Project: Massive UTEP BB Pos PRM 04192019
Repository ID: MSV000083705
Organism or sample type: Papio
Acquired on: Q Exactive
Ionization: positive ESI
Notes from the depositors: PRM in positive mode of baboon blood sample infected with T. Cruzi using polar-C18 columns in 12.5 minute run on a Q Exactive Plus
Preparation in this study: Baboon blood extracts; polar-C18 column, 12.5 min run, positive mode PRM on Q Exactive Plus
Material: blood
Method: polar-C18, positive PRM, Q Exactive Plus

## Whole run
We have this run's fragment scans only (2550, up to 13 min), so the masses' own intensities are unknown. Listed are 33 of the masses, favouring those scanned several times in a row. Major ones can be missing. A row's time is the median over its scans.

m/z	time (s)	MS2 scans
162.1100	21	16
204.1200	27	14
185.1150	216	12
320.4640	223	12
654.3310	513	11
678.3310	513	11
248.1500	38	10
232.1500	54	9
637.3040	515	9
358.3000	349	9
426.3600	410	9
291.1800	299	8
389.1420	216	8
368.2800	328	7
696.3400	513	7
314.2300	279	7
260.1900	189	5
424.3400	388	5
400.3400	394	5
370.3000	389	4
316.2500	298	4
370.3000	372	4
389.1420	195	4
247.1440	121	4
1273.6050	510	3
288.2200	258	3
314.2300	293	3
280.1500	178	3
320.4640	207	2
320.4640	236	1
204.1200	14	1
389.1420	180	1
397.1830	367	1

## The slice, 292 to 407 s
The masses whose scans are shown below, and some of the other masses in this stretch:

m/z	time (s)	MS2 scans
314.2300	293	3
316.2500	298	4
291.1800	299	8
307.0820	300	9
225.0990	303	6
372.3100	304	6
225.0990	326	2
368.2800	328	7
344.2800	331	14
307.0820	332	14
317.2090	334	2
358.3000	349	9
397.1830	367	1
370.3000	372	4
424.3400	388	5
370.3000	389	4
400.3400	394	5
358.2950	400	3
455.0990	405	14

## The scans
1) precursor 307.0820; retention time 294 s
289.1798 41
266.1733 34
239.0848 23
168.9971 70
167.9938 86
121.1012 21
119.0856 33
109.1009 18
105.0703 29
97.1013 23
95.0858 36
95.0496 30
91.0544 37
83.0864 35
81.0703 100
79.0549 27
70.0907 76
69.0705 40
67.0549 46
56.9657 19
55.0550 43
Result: Best ion formula, uncertain: C16H11N4O3+. The call may need more than this one scan.

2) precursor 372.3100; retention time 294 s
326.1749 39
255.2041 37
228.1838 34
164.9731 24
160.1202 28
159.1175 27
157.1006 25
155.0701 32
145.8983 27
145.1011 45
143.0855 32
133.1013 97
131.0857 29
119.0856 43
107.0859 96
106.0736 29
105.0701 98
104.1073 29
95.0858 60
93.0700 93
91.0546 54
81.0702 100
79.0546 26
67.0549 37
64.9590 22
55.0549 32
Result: Best ion formula, uncertain: C21H42NO4+.
Peak formulas, by exact mass: 159.1175 C12H15+; 157.1006 C12H13+; 155.0701 C8H11O3+; 145.1011 C11H13+; 143.0855 C11H11+; 133.1013 C10H13+; 131.0857 C10H11+; 119.0856 C9H11+; 107.0859 C8H11+; 105.0701 C8H9+; 104.1073 C5H14NO+; 95.0858 C7H11+; 93.0700 C7H9+; 91.0546 C7H7+; 81.0702 C6H9+; 79.0546 C6H7+; 67.0549 C5H7+; 55.0549 C4H7+

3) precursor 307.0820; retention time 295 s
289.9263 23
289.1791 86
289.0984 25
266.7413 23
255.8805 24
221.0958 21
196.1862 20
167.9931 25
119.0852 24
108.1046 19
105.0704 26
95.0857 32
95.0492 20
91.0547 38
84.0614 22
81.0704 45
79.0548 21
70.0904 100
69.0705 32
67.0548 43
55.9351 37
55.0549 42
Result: Best ion formula, uncertain: C16H11N4O3+. The call may need more than this one scan.

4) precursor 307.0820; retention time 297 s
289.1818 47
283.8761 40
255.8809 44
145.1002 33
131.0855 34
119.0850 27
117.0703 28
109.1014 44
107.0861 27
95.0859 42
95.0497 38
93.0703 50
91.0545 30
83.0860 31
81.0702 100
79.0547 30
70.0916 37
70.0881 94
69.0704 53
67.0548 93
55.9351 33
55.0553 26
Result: Best ion formula, uncertain: C16H11N4O3+. The call may need more than this one scan.

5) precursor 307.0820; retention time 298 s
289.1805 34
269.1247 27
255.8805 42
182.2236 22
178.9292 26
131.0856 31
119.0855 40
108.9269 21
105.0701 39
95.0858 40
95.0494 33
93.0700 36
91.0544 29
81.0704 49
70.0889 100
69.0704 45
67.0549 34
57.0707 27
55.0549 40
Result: Best ion formula, uncertain: C16H11N4O3+. The call may need more than this one scan.

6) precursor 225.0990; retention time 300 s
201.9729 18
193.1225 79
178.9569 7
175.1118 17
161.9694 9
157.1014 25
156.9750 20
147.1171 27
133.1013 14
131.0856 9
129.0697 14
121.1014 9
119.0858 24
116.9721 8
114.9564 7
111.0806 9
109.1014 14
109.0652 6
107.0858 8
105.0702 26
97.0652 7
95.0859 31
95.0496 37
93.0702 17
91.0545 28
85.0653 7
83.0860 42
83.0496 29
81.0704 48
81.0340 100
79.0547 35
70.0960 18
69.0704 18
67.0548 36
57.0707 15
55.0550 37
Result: Fragments with one fitting formula: 157.1014 C12H13+, 133.1013 C10H13+, 131.0856 C10H11+, 121.1014 C9H13+, 119.0858 C9H11+, 109.1014 C8H13+, 107.0858 C8H11+, 105.0702 C8H9+, 95.0859 C7H11+, 93.0702 C7H9+, 91.0545 C7H7+, 83.0860 C6H11+, 81.0704 C6H9+, 79.0547 C6H7+, 69.0704 C5H9+, 67.0548 C5H7+, 57.0707 C4H9+, 55.0550 C4H7+. Commonly read as 91.0545 (benzyl or tropylium), though other structures fit. No confident formula. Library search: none.

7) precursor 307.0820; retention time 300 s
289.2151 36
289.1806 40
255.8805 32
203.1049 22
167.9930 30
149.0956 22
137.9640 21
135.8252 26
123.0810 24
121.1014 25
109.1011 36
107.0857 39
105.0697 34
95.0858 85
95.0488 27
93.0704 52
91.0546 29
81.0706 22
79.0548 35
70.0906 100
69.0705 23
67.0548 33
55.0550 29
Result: Best ion formula, uncertain: C16H11N4O3+. The call may need more than this one scan.

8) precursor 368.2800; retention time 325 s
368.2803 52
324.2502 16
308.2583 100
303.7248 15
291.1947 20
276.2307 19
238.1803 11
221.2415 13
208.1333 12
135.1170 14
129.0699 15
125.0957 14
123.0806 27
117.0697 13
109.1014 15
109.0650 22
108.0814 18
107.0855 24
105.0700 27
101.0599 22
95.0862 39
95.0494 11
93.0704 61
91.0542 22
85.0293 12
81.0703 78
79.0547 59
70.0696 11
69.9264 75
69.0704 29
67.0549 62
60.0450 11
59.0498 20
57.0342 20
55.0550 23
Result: The ion is C21H38NO4+.
Peak formulas, by exact mass: 368.2803 precursor; 308.2583 C19H34NO2+; 291.1947 C18H27O3+; 238.1803 C14H24NO2+; 208.1333 C12H18NO2+; 135.1170 C10H15+; 129.0699 C10H9+; 125.0957 C8H13O+; 123.0806 C8H11O+; 117.0697 C9H9+; 109.1014 C8H13+; 109.0650 C7H9O+; 108.0814 C7H10N+; 107.0855 C8H11+; 105.0700 C8H9+; 101.0599 C5H9O2+; 95.0862 C7H11+; 95.0494 C6H7O+; 93.0704 C7H9+; 91.0542 C7H7+; 85.0293 C4H5O2+; 81.0703 C6H9+; 79.0547 C6H7+; 69.0704 C5H9+; 67.0549 C5H7+; 60.0450 C2H6NO+; 59.0498 C3H7O+; 57.0342 C3H5O+; 55.0550 C4H7+

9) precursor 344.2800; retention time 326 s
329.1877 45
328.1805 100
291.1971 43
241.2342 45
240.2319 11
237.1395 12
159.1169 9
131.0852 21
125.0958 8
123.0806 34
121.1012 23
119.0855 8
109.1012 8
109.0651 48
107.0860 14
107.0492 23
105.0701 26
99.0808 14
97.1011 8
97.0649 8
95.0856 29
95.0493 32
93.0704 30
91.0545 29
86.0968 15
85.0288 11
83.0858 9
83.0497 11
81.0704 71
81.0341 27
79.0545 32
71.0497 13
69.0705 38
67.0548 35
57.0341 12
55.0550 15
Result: Best ion formula, uncertain: C19H38NO4+.
Peak formulas, by exact mass: 240.2319 C15H30NO+; 159.1169 C12H15+; 131.0852 C10H11+; 125.0958 C8H13O+; 123.0806 C8H11O+; 121.1012 C9H13+; 119.0855 C9H11+; 109.1012 C8H13+; 109.0651 C7H9O+; 107.0860 C8H11+; 107.0492 C7H7O+; 105.0701 C8H9+; 99.0808 C6H11O+; 97.1011 C7H13+; 97.0649 C6H9O+; 95.0856 C7H11+; 95.0493 C6H7O+; 93.0704 C7H9+; 91.0545 C7H7+; 86.0968 C5H12N+; 85.0288 C4H5O2+; 83.0858 C6H11+; 83.0497 C5H7O+; 81.0704 C6H9+; 81.0341 C5H5O+; 79.0545 C6H7+; 71.0497 C4H7O+; 69.0705 C5H9+; 67.0548 C5H7+; 57.0341 C3H5O+; 55.0550 C4H7+

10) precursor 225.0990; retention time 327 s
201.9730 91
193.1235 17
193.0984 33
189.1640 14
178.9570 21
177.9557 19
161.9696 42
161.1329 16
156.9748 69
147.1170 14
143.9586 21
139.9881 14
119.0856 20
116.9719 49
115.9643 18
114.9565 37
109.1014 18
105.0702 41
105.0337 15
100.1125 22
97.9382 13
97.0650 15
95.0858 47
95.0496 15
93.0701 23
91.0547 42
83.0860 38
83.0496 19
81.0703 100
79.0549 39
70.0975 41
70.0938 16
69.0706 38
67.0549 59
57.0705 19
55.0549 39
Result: Fragments with one fitting formula: 109.1014 C8H13+, 105.0702 C8H9+, 100.1125 C6H14N+, 95.0858 C7H11+, 93.0701 C7H9+, 91.0547 C7H7+, 83.0860 C6H11+, 81.0703 C6H9+, 79.0549 C6H7+, 69.0706 C5H9+, 67.0549 C5H7+, 57.0705 C4H9+, 55.0549 C4H7+. Commonly read as 91.0547 (benzyl or tropylium), though other structures fit. No confident formula. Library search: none.

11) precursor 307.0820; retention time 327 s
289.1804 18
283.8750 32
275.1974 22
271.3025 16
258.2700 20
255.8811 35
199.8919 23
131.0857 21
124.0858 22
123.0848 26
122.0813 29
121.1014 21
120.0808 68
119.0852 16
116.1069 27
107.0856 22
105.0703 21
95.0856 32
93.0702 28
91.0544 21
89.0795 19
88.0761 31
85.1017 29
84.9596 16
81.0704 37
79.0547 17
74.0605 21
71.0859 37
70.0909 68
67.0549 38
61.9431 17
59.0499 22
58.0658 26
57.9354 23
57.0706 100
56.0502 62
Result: Best ion formula, uncertain: C16H11N4O3+. The call may need more than this one scan.

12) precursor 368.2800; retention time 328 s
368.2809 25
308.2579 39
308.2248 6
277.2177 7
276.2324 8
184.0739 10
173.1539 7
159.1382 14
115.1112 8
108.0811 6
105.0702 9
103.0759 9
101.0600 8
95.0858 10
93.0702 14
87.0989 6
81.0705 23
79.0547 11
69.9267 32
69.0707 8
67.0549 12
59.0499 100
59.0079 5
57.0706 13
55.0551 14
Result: The ion is C21H38NO4+.
Peak formulas, by exact mass: 368.2809 precursor; 308.2579 C19H34NO2+; 308.2248 C18H30NO3+; 277.2177 C18H29O2+; 276.2324 C18H30NO+; 173.1539 C10H21O2+; 159.1382 C9H19O2+; 115.1112 C7H15O+; 108.0811 C7H10N+; 105.0702 C8H9+; 103.0759 C5H11O2+; 101.0600 C5H9O2+; 95.0858 C7H11+; 93.0702 C7H9+; 81.0705 C6H9+; 79.0547 C6H7+; 69.0707 C5H9+; 67.0549 C5H7+; 59.0499 C3H7O+; 57.0706 C4H9+; 55.0551 C4H7+

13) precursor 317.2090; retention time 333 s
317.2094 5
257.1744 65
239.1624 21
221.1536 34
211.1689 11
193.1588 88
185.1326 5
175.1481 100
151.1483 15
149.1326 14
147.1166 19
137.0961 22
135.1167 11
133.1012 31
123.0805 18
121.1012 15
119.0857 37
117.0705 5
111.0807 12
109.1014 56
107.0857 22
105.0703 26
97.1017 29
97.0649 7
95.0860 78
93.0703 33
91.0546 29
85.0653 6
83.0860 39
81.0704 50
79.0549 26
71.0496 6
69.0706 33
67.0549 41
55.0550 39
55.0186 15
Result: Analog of Grindelic acid (CC1=CCC2C(C)(C)CCCC2(C)C12CCC(C)(CC(=O)O)O2); mass difference -4.0313, -H4. (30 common, 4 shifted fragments) Ion C20H29O3+, neutral C20H28O3. The link is tentative.
Peak formulas, by exact mass: 317.2094 precursor; 175.1481 C13H19+; 149.1326 C11H17+; 147.1166 C11H15+; 137.0961 C9H13O+; 135.1167 C10H15+; 133.1012 C10H13+; 123.0805 C8H11O+; 121.1012 C9H13+; 119.0857 C9H11+; 117.0705 C9H9+; 111.0807 C7H11O+; 109.1014 C8H13+; 107.0857 C8H11+; 105.0703 C8H9+; 97.0649 C6H9O+; 95.0860 C7H11+; 93.0703 C7H9+; 91.0546 C7H7+; 85.0653 C5H9O+; 83.0860 C6H11+; 81.0704 C6H9+; 79.0549 C6H7+; 71.0496 C4H7O+; 69.0706 C5H9+; 67.0549 C5H7+; 55.0550 C4H7+; 55.0186 C3H3O+

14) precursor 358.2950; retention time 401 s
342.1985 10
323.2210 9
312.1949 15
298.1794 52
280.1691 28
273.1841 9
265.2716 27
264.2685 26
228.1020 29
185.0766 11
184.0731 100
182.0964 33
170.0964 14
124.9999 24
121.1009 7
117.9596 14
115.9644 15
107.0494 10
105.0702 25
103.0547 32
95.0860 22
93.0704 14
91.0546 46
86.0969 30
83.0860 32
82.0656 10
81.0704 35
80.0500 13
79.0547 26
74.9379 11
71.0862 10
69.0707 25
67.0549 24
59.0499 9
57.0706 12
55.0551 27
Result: Fragments with one fitting formula: 105.0702 C8H9+, 103.0547 C8H7+, 95.0860 C7H11+, 93.0704 C7H9+, 91.0546 C7H7+, 86.0969 C5H12N+, 83.0860 C6H11+, 82.0656 C5H8N+, 81.0704 C6H9+, 80.0500 C5H6N+, 79.0547 C6H7+, 71.0862 C5H11+, 69.0707 C5H9+, 67.0549 C5H7+, 59.0499 C3H7O+, 57.0706 C4H9+, 55.0551 C4H7+. Commonly read as 91.0546 (benzyl or tropylium), though other structures fit. No confident formula. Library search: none.

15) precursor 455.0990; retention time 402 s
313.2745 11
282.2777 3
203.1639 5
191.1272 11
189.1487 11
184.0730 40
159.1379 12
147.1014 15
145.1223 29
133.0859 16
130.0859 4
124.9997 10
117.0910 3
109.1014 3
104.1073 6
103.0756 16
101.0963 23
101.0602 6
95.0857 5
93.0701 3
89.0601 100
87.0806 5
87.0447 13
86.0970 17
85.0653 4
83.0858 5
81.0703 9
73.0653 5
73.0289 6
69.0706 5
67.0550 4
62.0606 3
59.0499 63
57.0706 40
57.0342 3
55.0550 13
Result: Fragments with one fitting formula: 104.1073 C5H14NO+, 89.0601 C4H9O2+, 87.0447 C4H7O2+, 86.0970 C5H12N+, 83.0858 C6H11+, 81.0703 C6H9+, 73.0289 C3H5O2+, 69.0706 C5H9+, 59.0499 C3H7O+, 57.0706 C4H9+, 55.0550 C4H7+. Commonly read as 89.0601 (polyethylene glycol unit), though other structures fit. No confident formula. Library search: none.

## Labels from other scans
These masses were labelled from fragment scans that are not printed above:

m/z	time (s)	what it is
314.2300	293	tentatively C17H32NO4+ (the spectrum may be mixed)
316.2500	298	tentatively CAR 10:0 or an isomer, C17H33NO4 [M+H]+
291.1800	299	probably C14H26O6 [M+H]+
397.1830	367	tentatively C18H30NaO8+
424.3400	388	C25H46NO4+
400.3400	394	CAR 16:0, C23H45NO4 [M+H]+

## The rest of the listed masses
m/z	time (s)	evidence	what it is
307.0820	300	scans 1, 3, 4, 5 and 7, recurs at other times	tentatively C16H11N4O3+ (perhaps background, or a peak's tail)
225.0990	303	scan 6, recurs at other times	unassigned (perhaps background, or a peak's tail)
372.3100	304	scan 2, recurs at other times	tentatively C21H42NO4+ (perhaps background, or a peak's tail)
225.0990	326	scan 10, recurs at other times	unassigned (perhaps background, or a peak's tail)
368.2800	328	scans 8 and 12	C21H38NO4+
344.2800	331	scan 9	tentatively C19H38NO4+
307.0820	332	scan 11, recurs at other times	tentatively C16H11N4O3+ (perhaps background, or a peak's tail)
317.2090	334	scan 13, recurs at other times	C20H29O3+ (perhaps background, or a peak's tail)
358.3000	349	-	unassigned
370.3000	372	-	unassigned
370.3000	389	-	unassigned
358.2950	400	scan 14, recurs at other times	unassigned (perhaps background, or a peak's tail)
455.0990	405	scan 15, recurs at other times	unassigned (perhaps background, or a peak's tail)